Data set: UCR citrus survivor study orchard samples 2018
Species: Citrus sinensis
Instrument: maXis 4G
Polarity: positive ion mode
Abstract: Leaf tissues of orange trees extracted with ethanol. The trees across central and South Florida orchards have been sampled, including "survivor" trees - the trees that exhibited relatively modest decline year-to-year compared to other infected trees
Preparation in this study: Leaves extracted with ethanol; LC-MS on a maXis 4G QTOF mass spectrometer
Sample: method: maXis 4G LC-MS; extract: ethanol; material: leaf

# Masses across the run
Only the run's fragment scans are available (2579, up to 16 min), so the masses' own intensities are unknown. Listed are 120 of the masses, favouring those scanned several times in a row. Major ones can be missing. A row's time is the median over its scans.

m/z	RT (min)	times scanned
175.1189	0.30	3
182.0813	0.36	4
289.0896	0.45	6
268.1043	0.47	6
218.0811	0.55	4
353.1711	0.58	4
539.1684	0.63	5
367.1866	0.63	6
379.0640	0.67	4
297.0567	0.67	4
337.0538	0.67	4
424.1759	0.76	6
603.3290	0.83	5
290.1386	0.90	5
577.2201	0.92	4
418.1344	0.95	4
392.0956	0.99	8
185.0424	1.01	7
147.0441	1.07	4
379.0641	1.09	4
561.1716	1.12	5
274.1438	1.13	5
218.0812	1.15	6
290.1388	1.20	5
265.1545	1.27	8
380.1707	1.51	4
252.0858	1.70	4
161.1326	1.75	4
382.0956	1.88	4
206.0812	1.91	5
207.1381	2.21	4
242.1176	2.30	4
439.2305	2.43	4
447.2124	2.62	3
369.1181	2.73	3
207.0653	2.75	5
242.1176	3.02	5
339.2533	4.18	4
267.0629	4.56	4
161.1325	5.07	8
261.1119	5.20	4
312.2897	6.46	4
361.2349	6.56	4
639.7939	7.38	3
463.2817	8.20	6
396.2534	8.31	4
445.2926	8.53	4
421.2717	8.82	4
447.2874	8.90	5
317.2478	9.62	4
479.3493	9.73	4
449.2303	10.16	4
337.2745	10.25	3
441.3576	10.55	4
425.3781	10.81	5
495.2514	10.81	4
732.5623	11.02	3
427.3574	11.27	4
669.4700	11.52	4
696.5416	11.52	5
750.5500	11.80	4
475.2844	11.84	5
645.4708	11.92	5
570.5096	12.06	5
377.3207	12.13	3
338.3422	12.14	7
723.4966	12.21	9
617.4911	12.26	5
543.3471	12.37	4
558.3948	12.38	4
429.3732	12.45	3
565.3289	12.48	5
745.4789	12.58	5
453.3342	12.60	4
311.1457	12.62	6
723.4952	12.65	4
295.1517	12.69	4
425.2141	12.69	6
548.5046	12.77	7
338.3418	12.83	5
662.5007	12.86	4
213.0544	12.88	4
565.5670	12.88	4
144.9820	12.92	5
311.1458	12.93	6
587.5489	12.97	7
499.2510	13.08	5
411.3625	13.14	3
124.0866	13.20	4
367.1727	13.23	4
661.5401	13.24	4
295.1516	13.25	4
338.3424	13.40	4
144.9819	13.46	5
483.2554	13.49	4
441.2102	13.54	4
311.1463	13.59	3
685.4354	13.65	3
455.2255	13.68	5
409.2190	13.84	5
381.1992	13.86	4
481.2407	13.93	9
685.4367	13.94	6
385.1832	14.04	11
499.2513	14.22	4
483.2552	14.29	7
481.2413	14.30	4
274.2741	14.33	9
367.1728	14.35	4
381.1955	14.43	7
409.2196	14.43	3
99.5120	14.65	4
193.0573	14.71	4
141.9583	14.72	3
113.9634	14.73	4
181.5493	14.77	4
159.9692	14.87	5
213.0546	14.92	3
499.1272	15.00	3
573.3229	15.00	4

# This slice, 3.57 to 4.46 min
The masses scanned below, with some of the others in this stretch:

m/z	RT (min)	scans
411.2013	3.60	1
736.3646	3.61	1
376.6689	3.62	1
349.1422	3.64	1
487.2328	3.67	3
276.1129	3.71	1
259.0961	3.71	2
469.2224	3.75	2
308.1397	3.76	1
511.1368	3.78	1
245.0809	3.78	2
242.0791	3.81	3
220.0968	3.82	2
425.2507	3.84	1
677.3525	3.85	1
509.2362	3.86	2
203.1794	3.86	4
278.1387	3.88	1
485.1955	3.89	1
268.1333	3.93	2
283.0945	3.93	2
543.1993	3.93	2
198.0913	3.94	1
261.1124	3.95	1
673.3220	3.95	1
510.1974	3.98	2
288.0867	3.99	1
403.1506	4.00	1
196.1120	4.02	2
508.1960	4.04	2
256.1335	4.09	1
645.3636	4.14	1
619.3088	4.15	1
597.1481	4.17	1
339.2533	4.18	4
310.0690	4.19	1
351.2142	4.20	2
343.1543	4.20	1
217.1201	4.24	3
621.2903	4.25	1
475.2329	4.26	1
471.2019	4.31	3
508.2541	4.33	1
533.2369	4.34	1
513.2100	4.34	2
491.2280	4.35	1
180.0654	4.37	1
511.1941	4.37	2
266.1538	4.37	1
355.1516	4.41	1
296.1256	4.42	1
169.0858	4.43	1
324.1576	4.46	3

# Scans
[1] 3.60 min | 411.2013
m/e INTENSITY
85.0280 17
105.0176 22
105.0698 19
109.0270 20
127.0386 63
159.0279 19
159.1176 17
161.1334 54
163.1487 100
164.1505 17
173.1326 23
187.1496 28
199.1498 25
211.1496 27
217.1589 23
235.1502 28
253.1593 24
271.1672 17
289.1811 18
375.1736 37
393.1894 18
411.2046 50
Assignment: Mass differences fit H2O to 393.1894. Small ions: 173.1326 C13H17+, 163.1487 C12H19+, 159.1176 C12H15+, 105.0698 C8H9+, 105.0176 C3H5O4+, 85.0280 C4H5O2+.

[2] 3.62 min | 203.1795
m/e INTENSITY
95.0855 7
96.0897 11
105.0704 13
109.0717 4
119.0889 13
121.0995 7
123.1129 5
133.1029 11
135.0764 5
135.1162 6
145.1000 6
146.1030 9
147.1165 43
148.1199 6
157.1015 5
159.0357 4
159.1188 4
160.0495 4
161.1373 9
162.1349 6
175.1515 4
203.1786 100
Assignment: Composition C15H23+; not identified further.

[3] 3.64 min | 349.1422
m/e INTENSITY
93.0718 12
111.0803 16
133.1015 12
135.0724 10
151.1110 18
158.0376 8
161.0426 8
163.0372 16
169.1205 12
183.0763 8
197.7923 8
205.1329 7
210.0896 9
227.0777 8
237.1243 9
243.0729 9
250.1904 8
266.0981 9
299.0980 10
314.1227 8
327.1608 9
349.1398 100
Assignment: Tentative composition C20H22NaO4+. Another ion of the same compound would help confirm this.

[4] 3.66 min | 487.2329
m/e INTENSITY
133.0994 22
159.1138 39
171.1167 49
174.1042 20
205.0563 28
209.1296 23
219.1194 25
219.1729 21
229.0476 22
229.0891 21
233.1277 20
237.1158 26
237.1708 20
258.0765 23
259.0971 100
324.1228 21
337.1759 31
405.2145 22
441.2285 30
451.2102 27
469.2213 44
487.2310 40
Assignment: Tentative composition C27H35O8+. This scan alone may not settle the call.

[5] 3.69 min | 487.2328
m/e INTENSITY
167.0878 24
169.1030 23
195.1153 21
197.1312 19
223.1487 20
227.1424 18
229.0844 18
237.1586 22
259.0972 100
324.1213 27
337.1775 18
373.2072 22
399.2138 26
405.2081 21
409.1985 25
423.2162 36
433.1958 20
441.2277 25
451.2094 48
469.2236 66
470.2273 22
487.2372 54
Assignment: Mass differences fit H2O to 469.2236, CH2O2 to 441.2277, CH2O2 + H2O to 423.2162.

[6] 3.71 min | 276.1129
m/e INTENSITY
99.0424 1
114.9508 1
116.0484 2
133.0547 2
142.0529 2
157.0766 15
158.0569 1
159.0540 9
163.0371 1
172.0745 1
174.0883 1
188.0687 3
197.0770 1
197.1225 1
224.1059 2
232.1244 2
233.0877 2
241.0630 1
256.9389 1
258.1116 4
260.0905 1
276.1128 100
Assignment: Tentative composition C17H14N3O+.

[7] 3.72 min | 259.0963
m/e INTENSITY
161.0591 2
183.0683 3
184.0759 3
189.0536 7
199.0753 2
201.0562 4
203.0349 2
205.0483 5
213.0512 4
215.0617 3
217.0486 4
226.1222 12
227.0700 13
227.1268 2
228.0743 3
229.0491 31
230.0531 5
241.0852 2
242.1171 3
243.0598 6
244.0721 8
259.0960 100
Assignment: C15H15O4+; most likely C15H14O4 as [M+H]+. No structure assigned. This scan alone may not settle the call. Confidence 0.91.
Assigned peaks: 161.0591: C10H9O2+ (loss of C5H6O2); 189.0536: C11H9O3+ (loss of C4H6O); 199.0753: C13H11O2+ (loss of C2H4O2); 203.0349: C11H7O4+ (loss of C4H8); 217.0486: C12H9O4+ (loss of C3H6); 227.0700: C14H11O3+ (loss of CH4O); 229.0491: C13H9O4+ (loss of C2H6); 241.0852: C15H13O3+ (loss of H2O); 244.0721: C14H12O4+•; 259.0960: C15H15O4+ (precursor)
Ranked candidates for C15H14O4 [M+H]+: 5-Methoxyseselin, COc1cc2c(c3oc(=O)ccc13)C=CC(C)(C)O2 5%; Xanthoxyletin, COc1c2c(cc3oc(=O)ccc13)OC(C)(C)C=C2 5%; none of these 90%

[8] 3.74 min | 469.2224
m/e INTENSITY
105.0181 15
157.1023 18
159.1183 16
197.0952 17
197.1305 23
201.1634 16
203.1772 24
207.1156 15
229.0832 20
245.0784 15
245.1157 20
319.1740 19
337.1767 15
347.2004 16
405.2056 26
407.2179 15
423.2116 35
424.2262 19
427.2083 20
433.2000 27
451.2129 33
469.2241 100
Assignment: Composition C27H33O7+; not identified further. This scan alone may not settle the call.

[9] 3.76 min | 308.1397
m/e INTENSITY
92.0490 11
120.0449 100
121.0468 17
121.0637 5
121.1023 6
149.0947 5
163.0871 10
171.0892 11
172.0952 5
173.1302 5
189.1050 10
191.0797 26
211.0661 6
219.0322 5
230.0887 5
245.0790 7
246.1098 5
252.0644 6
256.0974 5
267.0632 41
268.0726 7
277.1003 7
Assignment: C18H18N3O2+; most likely C18H17N3O2 as [M+H]+. No structure assigned. Confidence 0.84.
Assigned peaks: 92.0490: C6H6N+; 120.0449: C7H6NO+; 163.0871: C9H11N2O+

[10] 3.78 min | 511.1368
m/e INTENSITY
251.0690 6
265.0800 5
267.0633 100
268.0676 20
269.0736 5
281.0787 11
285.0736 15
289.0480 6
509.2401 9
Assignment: Tentative composition C28H24NaO8+. Another ion of the same compound would help confirm this. Confidence 0.87.
Assigned peaks: 267.0633: C14H12NaO4+; 281.0787: C15H14NaO4+; 285.0736: C14H14NaO5+

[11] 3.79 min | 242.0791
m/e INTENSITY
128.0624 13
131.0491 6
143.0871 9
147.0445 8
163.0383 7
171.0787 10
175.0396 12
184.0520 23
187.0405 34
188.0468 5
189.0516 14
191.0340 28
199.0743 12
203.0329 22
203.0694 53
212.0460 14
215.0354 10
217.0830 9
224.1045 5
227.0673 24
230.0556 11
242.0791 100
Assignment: Tentative composition C12H13NNaO3+. Another ion of the same compound would help confirm this. Confidence 0.86.
Assigned peaks: 128.0624: C10H8+•; 131.0491: C9H7O+; 147.0445: C9H7O2+ (loss of C3H6NNaO); 163.0383: C9H7O3+ (loss of C3H6NNa); 171.0787: C10H12NaO+ (loss of C2HNO2); 175.0396: C10H7O3+ (loss of C2H6NNa); 184.0520: C12H8O2+•; 189.0516: C9H10NaO3+ (loss of C3H3N); 203.0694: C12H11O3+ (loss of H2NNa); 242.0791: C12H13NNaO3+ (precursor)

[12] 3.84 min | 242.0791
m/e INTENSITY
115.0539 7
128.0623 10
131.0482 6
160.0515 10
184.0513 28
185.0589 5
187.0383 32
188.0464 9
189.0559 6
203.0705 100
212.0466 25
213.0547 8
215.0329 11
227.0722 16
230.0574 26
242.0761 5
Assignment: Tentative composition C12H13NNaO3+. Another ion of the same compound would help confirm this. Confidence 0.90.
Assigned peaks: 115.0539: C9H7+; 128.0623: C10H8+•; 131.0482: C9H7O+; 184.0513: C12H8O2+•; 185.0589: C12H9O2+; 187.0383: C11H7O3+; 203.0705: C12H11O3+ (loss of H2NNa); 242.0761: C12H13NNaO3+ (precursor)

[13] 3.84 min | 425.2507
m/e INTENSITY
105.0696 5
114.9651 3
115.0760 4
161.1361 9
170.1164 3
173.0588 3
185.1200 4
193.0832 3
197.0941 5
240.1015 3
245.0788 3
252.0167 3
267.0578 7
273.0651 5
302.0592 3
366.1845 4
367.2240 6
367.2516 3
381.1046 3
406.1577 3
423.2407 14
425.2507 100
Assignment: Small ions: 115.0760 C6H11O2+, 105.0696 C8H9+.

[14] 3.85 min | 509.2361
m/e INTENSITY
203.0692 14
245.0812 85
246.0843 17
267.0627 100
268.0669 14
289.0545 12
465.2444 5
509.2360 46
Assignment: Tentative composition C24H38NaO10+. The call may need more than this one scan. Confidence 0.71.
Assigned peaks: 203.0692: C12H11O3+; 245.0812: C14H13O4+; 465.2444: C23H38NaO8+ (loss of CO2); 509.2360: C24H38NaO10+ (precursor)

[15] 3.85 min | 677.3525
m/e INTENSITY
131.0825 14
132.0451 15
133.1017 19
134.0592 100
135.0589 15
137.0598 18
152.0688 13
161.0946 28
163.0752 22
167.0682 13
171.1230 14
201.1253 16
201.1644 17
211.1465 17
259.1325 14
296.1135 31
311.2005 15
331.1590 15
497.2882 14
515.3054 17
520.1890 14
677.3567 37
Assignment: Mass differences fit C6H12O6 to 497.2882. Small ions: 133.1017 C10H13+.

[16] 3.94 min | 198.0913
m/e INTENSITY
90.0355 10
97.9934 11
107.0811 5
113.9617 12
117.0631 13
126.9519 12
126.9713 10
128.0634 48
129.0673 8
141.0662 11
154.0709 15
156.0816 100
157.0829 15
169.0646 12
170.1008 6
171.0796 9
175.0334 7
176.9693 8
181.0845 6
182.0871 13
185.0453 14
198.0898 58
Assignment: C13H12NO+; most likely C13H11NO as [M+H]+. No structure assigned.

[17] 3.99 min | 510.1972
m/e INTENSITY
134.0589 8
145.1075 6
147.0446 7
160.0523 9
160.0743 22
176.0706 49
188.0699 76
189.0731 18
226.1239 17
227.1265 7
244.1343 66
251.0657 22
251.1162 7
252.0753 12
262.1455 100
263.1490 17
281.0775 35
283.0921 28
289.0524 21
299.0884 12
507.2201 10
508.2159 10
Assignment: Tentative composition C24H32NO11+.

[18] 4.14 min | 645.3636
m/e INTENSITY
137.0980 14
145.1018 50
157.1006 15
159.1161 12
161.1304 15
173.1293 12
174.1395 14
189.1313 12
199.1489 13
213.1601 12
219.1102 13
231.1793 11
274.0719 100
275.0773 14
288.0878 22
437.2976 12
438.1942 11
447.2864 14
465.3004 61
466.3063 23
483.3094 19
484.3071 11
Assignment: Composition C36H53O10+; not identified further. This scan alone may not settle the call.

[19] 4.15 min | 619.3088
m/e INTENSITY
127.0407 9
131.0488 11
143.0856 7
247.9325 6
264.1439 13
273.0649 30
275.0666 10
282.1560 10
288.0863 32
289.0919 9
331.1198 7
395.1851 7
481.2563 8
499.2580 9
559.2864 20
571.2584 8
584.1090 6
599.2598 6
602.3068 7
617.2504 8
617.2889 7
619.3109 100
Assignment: Mass differences fit C2H4O2 to 559.2864. Small ions: 143.0856 C11H11+.

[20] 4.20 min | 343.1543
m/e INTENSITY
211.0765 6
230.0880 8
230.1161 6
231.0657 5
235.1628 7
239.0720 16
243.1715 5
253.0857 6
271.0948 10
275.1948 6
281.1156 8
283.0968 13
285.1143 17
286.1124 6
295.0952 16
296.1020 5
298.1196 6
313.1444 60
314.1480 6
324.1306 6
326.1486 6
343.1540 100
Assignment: Tentative composition C20H23O5+. Confidence 0.90.
Assigned peaks: 211.0765: C14H11O2+; 231.0657: C13H11O4+; 253.0857: C16H13O3+ (loss of C4H10O2); 283.0968: C17H15O4+ (loss of C3H8O); 295.0952: C18H15O4+; 313.1444: C19H21O4+ (loss of CH2O); 343.1540: C20H23O5+ (precursor)

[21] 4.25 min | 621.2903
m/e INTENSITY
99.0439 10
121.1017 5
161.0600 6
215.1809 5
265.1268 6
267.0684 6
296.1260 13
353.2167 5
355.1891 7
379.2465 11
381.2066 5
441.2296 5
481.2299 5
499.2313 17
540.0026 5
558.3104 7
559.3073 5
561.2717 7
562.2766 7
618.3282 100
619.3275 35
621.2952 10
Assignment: Tentative composition C32H45O12+. Some main peaks are unassigned, so the spectrum may be mixed.

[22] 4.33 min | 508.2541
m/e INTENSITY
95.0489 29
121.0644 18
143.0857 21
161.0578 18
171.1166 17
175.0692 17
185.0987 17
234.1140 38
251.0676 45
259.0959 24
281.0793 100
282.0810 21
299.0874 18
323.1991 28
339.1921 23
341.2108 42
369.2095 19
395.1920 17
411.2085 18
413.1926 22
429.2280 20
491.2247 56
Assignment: Tentative composition C26H38NO9+. Another ion of the same compound would help confirm this.

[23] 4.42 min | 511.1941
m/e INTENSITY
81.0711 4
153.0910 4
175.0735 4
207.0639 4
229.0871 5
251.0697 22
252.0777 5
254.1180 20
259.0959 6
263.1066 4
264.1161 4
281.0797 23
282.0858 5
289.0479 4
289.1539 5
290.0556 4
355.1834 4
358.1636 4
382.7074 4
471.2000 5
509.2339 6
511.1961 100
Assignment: Tentative composition C26H32NaO9+. Confidence 0.81.
Assigned peaks: 153.0910: C9H13O2+; 175.0735: C9H12NaO2+; 229.0871: C14H13O3+; 251.0697: C16H11O3+; 252.0777: C16H12O3+•; 259.0959: C15H15O4+; 263.1066: C18H15O2+; 289.0479: C16H10NaO4+; 290.0556: C16H11NaO4+•; 358.1636: C17H26O8+•; 511.1961: C26H32NaO9+ (precursor)

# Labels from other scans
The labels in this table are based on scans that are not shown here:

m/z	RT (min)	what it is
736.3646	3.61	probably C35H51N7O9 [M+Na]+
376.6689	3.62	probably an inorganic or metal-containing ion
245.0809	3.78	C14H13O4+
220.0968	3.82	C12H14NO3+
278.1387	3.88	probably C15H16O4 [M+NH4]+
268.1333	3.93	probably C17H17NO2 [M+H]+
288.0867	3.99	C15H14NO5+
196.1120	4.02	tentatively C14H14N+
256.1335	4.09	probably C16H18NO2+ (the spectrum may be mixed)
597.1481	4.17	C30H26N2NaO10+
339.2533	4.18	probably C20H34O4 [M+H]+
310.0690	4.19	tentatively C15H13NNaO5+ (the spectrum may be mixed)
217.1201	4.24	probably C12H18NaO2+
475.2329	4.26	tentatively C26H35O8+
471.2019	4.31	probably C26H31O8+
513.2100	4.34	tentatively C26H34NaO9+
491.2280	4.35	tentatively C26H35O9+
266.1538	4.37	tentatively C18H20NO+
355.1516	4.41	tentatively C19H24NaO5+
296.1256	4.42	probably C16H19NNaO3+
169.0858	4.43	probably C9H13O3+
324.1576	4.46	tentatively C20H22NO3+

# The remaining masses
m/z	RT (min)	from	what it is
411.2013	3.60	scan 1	no label
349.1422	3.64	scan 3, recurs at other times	tentatively C20H22NaO4+ (perhaps background, or a peak's tail)
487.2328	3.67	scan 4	tentatively C27H35O8+
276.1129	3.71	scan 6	tentatively C17H14N3O+
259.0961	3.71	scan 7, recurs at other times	probably C15H14O4 [M+H]+ (perhaps background, or a peak's tail)
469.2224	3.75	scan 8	probably C27H33O7+
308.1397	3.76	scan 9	probably C18H17N3O2 [M+H]+
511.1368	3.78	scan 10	tentatively C28H24NaO8+
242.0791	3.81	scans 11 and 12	tentatively C12H13NNaO3+
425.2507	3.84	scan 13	no label
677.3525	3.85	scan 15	no label
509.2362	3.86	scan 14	tentatively C24H38NaO10+
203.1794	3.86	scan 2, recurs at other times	probably C15H23+ (perhaps background, or a peak's tail)
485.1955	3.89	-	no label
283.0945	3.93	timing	probably [M+Na]+ of the molecule that gives 278.1387 (C15H16O4)
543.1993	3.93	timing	probably [2M+Na]+ of the molecule that gives 278.1387 (C15H16O4)
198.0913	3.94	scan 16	probably C13H11NO [M+H]+
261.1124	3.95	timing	probably [M+H]+ of the molecule that gives 278.1387 (C15H16O4)
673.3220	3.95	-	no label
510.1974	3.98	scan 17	tentatively C24H32NO11+
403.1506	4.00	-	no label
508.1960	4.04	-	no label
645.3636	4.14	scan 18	probably C36H53O10+
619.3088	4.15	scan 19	no label
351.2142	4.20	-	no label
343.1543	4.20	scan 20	tentatively C20H23O5+
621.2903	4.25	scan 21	tentatively C32H45O12+ (the spectrum may be mixed)
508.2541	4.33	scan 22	tentatively C26H38NO9+
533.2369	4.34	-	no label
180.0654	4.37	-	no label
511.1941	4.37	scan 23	tentatively C26H32NaO9+

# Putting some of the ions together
- At 3.88 min, 4 masses probably come from one molecule, C15H16O4: 278.1387 [M+NH4]+, 261.1124 [M+H]+, 283.0945 [M+Na]+ and 543.1993 [2M+Na]+.